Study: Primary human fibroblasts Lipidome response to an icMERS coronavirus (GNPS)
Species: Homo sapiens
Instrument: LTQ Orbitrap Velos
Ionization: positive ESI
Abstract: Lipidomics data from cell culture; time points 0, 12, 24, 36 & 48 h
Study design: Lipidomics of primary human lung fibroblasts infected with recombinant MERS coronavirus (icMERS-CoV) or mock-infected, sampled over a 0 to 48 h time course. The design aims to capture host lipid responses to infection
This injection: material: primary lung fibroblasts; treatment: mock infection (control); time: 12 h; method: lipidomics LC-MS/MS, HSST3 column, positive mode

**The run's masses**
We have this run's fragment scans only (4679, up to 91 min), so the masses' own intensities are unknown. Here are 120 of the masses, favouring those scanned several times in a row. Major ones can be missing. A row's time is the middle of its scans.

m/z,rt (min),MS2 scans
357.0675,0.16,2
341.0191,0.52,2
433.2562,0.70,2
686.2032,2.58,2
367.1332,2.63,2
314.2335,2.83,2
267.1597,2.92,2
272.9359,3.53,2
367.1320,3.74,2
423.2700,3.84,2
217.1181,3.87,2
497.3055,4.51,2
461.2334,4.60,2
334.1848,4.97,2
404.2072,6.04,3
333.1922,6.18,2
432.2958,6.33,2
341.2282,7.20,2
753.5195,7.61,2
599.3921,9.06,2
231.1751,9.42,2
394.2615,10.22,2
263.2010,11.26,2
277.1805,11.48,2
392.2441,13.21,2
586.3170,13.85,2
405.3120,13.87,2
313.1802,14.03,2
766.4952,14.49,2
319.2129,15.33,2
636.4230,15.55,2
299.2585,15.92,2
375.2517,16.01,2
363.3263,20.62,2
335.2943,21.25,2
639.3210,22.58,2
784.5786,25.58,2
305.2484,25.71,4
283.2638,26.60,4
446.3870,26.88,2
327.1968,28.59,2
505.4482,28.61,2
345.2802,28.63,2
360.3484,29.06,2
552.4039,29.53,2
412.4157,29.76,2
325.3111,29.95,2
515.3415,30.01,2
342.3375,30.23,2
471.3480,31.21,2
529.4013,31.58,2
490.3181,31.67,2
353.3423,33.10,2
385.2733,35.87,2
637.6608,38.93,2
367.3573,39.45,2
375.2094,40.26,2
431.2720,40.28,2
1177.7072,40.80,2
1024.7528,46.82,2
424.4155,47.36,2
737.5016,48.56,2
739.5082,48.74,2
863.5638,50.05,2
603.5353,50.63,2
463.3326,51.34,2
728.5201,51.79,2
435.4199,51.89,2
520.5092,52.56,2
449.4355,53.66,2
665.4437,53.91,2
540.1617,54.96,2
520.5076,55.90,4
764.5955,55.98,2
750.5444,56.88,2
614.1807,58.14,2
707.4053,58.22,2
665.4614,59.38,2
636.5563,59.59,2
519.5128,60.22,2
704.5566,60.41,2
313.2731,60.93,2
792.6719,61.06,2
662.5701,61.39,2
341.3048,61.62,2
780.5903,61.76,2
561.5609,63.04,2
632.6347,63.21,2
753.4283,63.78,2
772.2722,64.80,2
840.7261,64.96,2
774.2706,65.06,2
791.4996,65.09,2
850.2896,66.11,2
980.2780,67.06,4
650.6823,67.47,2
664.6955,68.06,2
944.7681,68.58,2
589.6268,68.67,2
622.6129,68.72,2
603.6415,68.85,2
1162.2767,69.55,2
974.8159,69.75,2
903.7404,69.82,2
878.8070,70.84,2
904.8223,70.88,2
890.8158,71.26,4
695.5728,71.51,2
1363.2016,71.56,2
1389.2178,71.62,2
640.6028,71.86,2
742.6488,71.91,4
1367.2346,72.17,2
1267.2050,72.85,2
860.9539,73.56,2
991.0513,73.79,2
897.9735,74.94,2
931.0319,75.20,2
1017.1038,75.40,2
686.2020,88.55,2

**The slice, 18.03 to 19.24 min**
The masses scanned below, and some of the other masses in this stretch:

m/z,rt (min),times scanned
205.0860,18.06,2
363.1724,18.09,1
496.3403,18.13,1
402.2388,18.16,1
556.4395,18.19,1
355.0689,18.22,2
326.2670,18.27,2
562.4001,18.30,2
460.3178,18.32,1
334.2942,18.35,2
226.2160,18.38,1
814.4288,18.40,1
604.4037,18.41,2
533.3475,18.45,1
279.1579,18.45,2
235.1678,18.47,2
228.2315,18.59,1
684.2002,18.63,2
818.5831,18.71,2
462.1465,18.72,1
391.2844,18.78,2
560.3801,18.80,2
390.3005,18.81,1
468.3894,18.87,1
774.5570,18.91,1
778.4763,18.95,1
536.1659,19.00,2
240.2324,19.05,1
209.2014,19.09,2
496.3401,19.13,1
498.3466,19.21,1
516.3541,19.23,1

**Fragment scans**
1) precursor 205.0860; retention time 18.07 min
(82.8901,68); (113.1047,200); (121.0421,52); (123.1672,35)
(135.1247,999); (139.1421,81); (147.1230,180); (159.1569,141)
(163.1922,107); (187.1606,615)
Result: The ion is C12H13O3+. A better scan would help confirm this. Some main peaks are unassigned, so the spectrum may be mixed.

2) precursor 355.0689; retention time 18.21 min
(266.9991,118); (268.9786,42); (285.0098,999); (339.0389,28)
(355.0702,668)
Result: Reads as siloxane background ion.

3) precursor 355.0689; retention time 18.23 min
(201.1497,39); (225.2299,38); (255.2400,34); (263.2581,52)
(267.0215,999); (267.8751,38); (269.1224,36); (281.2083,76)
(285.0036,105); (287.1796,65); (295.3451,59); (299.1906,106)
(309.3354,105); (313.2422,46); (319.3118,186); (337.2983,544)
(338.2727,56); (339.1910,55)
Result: Reads as siloxane background ion. A better scan would help confirm this.

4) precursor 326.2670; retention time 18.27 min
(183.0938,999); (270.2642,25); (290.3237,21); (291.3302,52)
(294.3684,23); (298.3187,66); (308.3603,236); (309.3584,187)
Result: Best ion formula, uncertain: C19H36NO3+. A better scan would help confirm this. Some main peaks are unassigned, so the spectrum may be mixed.

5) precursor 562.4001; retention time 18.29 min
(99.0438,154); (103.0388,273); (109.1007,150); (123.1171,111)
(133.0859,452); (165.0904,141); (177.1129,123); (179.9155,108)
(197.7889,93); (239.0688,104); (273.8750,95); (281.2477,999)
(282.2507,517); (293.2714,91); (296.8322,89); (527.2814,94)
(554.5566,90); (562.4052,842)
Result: Fragments with one fitting formula: 123.1171 C9H15+, 109.1007 C8H13+, 103.0388 C4H7O3+. No formula scored well. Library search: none.

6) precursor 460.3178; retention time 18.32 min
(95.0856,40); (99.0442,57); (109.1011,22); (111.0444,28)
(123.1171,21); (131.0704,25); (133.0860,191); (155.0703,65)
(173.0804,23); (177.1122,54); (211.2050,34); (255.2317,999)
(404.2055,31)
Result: Candidate ion formulas, none certain: C26H42N3O4+, score 0.19; C24H47NO5P+, score 0.17. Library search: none.

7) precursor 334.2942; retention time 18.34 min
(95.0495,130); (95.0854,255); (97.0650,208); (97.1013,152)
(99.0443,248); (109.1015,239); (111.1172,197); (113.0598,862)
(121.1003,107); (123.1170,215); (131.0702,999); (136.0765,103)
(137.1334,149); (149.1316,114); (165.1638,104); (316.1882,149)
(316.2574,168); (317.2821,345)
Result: Best ion formula, uncertain: C18H40NO4+. A better scan would help confirm this.
Peak formulas, by exact mass: m/z 165.1638 C12H21+; m/z 149.1316 C11H17+; m/z 137.1334 C10H17+; m/z 131.0702 C6H11O3+; m/z 123.1170 C9H15+; m/z 121.1003 C9H13+; m/z 113.0598 C6H9O2+; m/z 111.1172 C8H15+; m/z 109.1015 C8H13+; m/z 99.0443 C5H7O2+; m/z 97.1013 C7H13+; m/z 97.0650 C6H9O+; m/z 95.0854 C7H11+; m/z 95.0495 C6H7O+

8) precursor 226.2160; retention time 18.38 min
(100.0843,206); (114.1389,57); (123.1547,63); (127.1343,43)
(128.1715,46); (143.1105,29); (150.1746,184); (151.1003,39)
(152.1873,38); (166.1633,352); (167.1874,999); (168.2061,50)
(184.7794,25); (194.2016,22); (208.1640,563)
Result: Best ion formula, uncertain: C14H28NO+. A better scan would help confirm this. Some main peaks are unassigned, so the spectrum may be mixed.

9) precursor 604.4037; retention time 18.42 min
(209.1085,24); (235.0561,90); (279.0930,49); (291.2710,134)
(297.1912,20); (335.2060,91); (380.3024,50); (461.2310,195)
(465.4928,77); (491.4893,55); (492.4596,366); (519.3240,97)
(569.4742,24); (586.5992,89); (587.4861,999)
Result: Best ion formula, uncertain: C31H58NO10+. A better scan would help confirm this. Some main peaks are unassigned, so the spectrum may be mixed.

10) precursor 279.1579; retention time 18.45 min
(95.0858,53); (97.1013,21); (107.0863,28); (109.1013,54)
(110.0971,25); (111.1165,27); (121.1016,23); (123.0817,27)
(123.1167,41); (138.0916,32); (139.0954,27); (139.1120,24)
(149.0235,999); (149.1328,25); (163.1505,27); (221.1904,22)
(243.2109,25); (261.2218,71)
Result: Likely formula C16H22O4 ([M+H]+, ion C16H23O4+). Likely class: Benzene and substituted derivatives.
Peak formulas, by exact mass: m/z 149.0235 C8H5O3+; m/z 123.1167 C9H15+; m/z 109.1013 C8H13+; m/z 95.0858 C7H11+

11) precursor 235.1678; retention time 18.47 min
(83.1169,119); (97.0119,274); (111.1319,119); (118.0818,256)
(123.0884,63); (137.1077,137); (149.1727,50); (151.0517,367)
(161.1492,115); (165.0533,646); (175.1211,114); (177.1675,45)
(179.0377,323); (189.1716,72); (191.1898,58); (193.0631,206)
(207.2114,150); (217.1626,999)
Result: Best ion formula, uncertain: C15H23O2+. A better scan would help confirm this. Some main peaks are unassigned, so the spectrum may be mixed.

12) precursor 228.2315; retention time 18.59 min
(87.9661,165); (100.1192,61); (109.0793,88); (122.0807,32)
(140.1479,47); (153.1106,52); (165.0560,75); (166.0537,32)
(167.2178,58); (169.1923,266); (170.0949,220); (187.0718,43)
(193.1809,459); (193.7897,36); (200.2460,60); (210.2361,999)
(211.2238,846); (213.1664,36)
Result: Best ion formula, uncertain: C14H30NO+. A better scan would help confirm this. Some main peaks are unassigned, so the spectrum may be mixed.

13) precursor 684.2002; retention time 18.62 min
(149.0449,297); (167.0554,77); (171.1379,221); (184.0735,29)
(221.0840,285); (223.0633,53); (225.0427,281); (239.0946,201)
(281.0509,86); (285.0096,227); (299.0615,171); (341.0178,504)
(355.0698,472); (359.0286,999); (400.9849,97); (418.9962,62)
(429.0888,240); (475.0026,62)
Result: Reads as siloxane background ion.

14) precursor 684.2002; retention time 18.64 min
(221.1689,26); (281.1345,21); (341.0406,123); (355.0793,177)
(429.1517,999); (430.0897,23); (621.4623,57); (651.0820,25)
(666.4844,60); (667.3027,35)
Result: Reads as siloxane background ion. A better scan would help confirm this.

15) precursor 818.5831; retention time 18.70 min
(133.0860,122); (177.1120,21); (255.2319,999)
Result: Tentatively CCCCCCCCCCCCCC(=O)OCCOCCOCCOCCOCCOCCOCCOCCOCCOCCOCCOCCOCCO or a related isomer (C40H80O15, [M+NH4]+). Likely class: Fatty Acyls.
Ranked candidates for C40H80O15 [M+NH4]+: CCCCCCCCCCCCCC(=O)OCCOCCOCCOCCOCCOCCOCCOCCOCCOCCOCCOCCOCCO (0.48); something else (0.52)
Peak formulas, by exact mass: m/z 255.2319 C16H31O2+; m/z 133.0860 C6H13O3+

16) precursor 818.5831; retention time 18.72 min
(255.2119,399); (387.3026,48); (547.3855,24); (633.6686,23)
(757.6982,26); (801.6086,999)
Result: The ion is C40H84NO15+. A better scan would help confirm this. Some main peaks are unassigned, so the spectrum may be mixed.

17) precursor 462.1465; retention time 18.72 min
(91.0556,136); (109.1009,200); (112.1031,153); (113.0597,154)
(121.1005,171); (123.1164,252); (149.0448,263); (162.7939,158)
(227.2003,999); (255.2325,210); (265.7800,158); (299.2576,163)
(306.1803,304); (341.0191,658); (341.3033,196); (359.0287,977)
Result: Fragments with one fitting formula: 123.1164 C9H15+, 121.1005 C9H13+, 109.1009 C8H13+. No formula scored well. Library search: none.

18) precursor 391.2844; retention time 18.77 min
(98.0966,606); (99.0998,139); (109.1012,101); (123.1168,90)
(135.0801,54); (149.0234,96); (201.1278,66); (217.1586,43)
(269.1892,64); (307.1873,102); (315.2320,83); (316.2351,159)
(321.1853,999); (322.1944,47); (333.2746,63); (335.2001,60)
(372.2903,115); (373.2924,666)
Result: Best ion formula, uncertain: C24H39O4+. A better scan would help confirm this.

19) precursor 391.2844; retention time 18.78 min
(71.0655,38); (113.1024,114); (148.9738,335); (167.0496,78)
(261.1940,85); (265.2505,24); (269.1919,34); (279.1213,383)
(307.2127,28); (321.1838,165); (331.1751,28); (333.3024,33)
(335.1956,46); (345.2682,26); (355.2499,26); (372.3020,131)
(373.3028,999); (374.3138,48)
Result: Best ion formula, uncertain: C24H39O4+. A better scan would help confirm this. Some main peaks are unassigned, so the spectrum may be mixed.

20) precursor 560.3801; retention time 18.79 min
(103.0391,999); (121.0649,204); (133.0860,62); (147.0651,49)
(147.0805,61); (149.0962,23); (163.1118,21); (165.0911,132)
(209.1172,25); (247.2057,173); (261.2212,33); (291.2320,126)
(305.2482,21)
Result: Tentatively CCCCCCCCCc1ccc(OCCOCCOCCOCCOCCOCCOCC(=O)O)cc1 or a related isomer (C29H50O9, [M+NH4]+).
Ranked candidates for C29H50O9 [M+NH4]+: CCCCCCCCCc1ccc(OCCOCCOCCOCCOCCOCCOCC(=O)O)cc1 (0.13); CCC(C)CCC(CC)c1ccc(OCCOCCOCCOCCOCCOCCOCC(=O)O)cc1 (0.06); something else (0.81)
Peak formulas, by exact mass: m/z 291.2320 C19H31O2+; m/z 247.2057 C17H27O+; m/z 165.0911 C10H13O2+; m/z 147.0805 C10H11O+; m/z 147.0651 C6H11O4+; m/z 133.0860 C6H13O3+; m/z 121.0649 C8H9O+; m/z 103.0391 C4H7O3+

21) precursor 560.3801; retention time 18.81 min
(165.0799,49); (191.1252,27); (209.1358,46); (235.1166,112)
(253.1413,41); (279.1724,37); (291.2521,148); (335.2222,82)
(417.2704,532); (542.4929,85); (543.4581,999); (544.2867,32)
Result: Best ion formula, uncertain: C29H54NO9+. A better scan would help confirm this. Some main peaks are unassigned, so the spectrum may be mixed.

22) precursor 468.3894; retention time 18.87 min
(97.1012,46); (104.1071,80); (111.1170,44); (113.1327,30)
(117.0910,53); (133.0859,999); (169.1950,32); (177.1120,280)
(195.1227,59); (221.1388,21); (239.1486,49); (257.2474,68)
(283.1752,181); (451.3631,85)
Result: Tentatively Hexaethylene glycol monododecyl ether, CCCCCCCCCCCCOCCOCCOCCOCCOCCOCCO or a related isomer (C24H50O7, [M+NH4]+).
Ranked candidates for C24H50O7 [M+NH4]+: Hexaethylene glycol monododecyl ether, CCCCCCCCCCCCOCCOCCOCCOCCOCCOCCO (0.43); something else (0.57)
Peak formulas, by exact mass: m/z 451.3631 C24H51O7+; m/z 283.1752 C12H27O7+; m/z 257.2474 C16H33O2+; m/z 239.1486 C10H23O6+; m/z 195.1227 C8H19O5+; m/z 117.0910 C6H13O2+; m/z 111.1170 C8H15+; m/z 97.1012 C7H13+

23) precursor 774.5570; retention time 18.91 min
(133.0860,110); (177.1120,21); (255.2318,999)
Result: Tentatively CCCCCCCCCCCCCC(=O)OCCOCCOCCOCCOCCOCCOCCOCCOCCOCCOCCOCCO or a related isomer (C38H76O14, [M+NH4]+).
Ranked candidates for C38H76O14 [M+NH4]+: CCCCCCCCCCCCCC(=O)OCCOCCOCCOCCOCCOCCOCCOCCOCCOCCOCCOCCO (0.32); something else (0.68)
Peak formulas, by exact mass: m/z 255.2318 C16H31O2+; m/z 133.0860 C6H13O3+

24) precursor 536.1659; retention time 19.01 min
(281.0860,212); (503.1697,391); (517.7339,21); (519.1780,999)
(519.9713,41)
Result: Reads as siloxane background ion. A better scan would help confirm this.

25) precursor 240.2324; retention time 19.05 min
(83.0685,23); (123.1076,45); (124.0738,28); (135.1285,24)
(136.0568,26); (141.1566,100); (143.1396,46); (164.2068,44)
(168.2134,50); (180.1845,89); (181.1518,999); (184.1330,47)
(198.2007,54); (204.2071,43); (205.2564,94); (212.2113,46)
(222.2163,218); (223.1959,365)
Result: The ion is C15H30NO+. A better scan would help confirm this. Some main peaks are unassigned, so the spectrum may be mixed.

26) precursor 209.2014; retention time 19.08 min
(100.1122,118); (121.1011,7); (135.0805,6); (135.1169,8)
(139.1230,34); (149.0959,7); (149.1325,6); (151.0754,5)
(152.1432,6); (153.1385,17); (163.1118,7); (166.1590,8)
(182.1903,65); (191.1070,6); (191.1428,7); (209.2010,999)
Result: Likely formula C13H24N2 ([M+H]+, ion C13H25N2+).
Peak formulas, by exact mass: m/z 209.2010 precursor; m/z 182.1903 C12H24N+; m/z 166.1590 C11H20N+; m/z 153.1385 C9H17N2+; m/z 152.1432 C10H18N+; m/z 149.1325 C11H17+; m/z 139.1230 C8H15N2+; m/z 135.1169 C10H15+; m/z 121.1011 C9H13+; m/z 100.1122 C6H14N+

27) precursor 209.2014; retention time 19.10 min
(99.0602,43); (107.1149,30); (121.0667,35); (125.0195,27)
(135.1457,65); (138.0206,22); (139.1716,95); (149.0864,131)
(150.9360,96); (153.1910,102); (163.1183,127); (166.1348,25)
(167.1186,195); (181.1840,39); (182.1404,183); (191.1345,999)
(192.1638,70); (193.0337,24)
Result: The ion is C13H25N2+. A better scan would help confirm this. Some main peaks are unassigned, so the spectrum may be mixed.

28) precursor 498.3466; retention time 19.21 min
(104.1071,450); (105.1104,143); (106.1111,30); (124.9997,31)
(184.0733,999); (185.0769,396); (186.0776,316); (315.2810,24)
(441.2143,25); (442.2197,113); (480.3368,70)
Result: The ion is C24H51NO7P+. Likely class: Glycerophospholipids. What was isolated is the M+2 isotope of that ion.

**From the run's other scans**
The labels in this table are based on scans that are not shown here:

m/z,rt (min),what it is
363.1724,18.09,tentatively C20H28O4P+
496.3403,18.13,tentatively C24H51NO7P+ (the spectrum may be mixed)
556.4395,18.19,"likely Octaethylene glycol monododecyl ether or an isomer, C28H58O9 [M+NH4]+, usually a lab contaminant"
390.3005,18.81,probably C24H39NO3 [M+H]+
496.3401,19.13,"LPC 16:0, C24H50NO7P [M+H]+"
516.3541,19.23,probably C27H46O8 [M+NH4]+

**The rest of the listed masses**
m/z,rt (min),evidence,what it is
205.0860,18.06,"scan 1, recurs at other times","probably C12H13O3+ (the spectrum may be mixed) (perhaps background, or a peak's tail)"
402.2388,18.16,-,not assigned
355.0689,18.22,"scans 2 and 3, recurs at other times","probably a siloxane background ion (perhaps background, or a peak's tail)"
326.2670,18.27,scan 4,tentatively C19H36NO3+ (the spectrum may be mixed)
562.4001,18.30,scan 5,not assigned
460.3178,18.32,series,"likely a PEG-type polymer or detergent, one of a series with steps of C2H4O"
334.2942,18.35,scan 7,tentatively C18H40NO4+
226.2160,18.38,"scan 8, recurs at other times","tentatively C14H28NO+ (the spectrum may be mixed) (perhaps background, or a peak's tail)"
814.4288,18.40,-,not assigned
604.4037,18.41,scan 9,tentatively C31H58NO10+ (the spectrum may be mixed)
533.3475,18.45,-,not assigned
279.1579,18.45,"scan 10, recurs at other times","probably C16H22O4 [M+H]+ (perhaps background, or a peak's tail)"
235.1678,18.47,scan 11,tentatively C15H23O2+ (the spectrum may be mixed)
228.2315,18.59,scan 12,tentatively C14H30NO+ (the spectrum may be mixed)
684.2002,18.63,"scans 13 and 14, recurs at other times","probably a siloxane background ion (perhaps background, or a peak's tail)"
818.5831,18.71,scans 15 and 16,"tentatively CCCCCCCCCCCCCC(=O)OCCOCCOCCOCCOCCOCCOCCOCCOCCOCCOCCOCCOCCO or an isomer, C40H80O15 [M+NH4]+, usually a lab contaminant"
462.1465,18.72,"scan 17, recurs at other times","not assigned (perhaps background, or a peak's tail)"
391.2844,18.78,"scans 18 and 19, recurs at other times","tentatively C24H39O4+ (perhaps background, or a peak's tail)"
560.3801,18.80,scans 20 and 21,"tentatively CCCCCCCCCc1ccc(OCCOCCOCCOCCOCCOCCOCC(=O)O)cc1 or an isomer, C29H50O9 [M+NH4]+, usually a lab contaminant"
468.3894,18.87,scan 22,"tentatively Hexaethylene glycol monododecyl ether or an isomer, C24H50O7 [M+NH4]+, usually a lab contaminant"
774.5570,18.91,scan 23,"tentatively CCCCCCCCCCCCCC(=O)OCCOCCOCCOCCOCCOCCOCCOCCOCCOCCOCCOCCO or an isomer, C38H76O14 [M+NH4]+, usually a lab contaminant"
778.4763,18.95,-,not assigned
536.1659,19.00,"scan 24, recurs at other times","probably a siloxane background ion (perhaps background, or a peak's tail)"
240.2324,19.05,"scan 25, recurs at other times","probably C15H30NO+ (the spectrum may be mixed) (perhaps background, or a peak's tail)"
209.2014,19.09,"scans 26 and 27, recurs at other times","probably C13H24N2 [M+H]+ (perhaps background, or a peak's tail)"
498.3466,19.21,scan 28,perhaps an isotope peak of C24H51NO7P+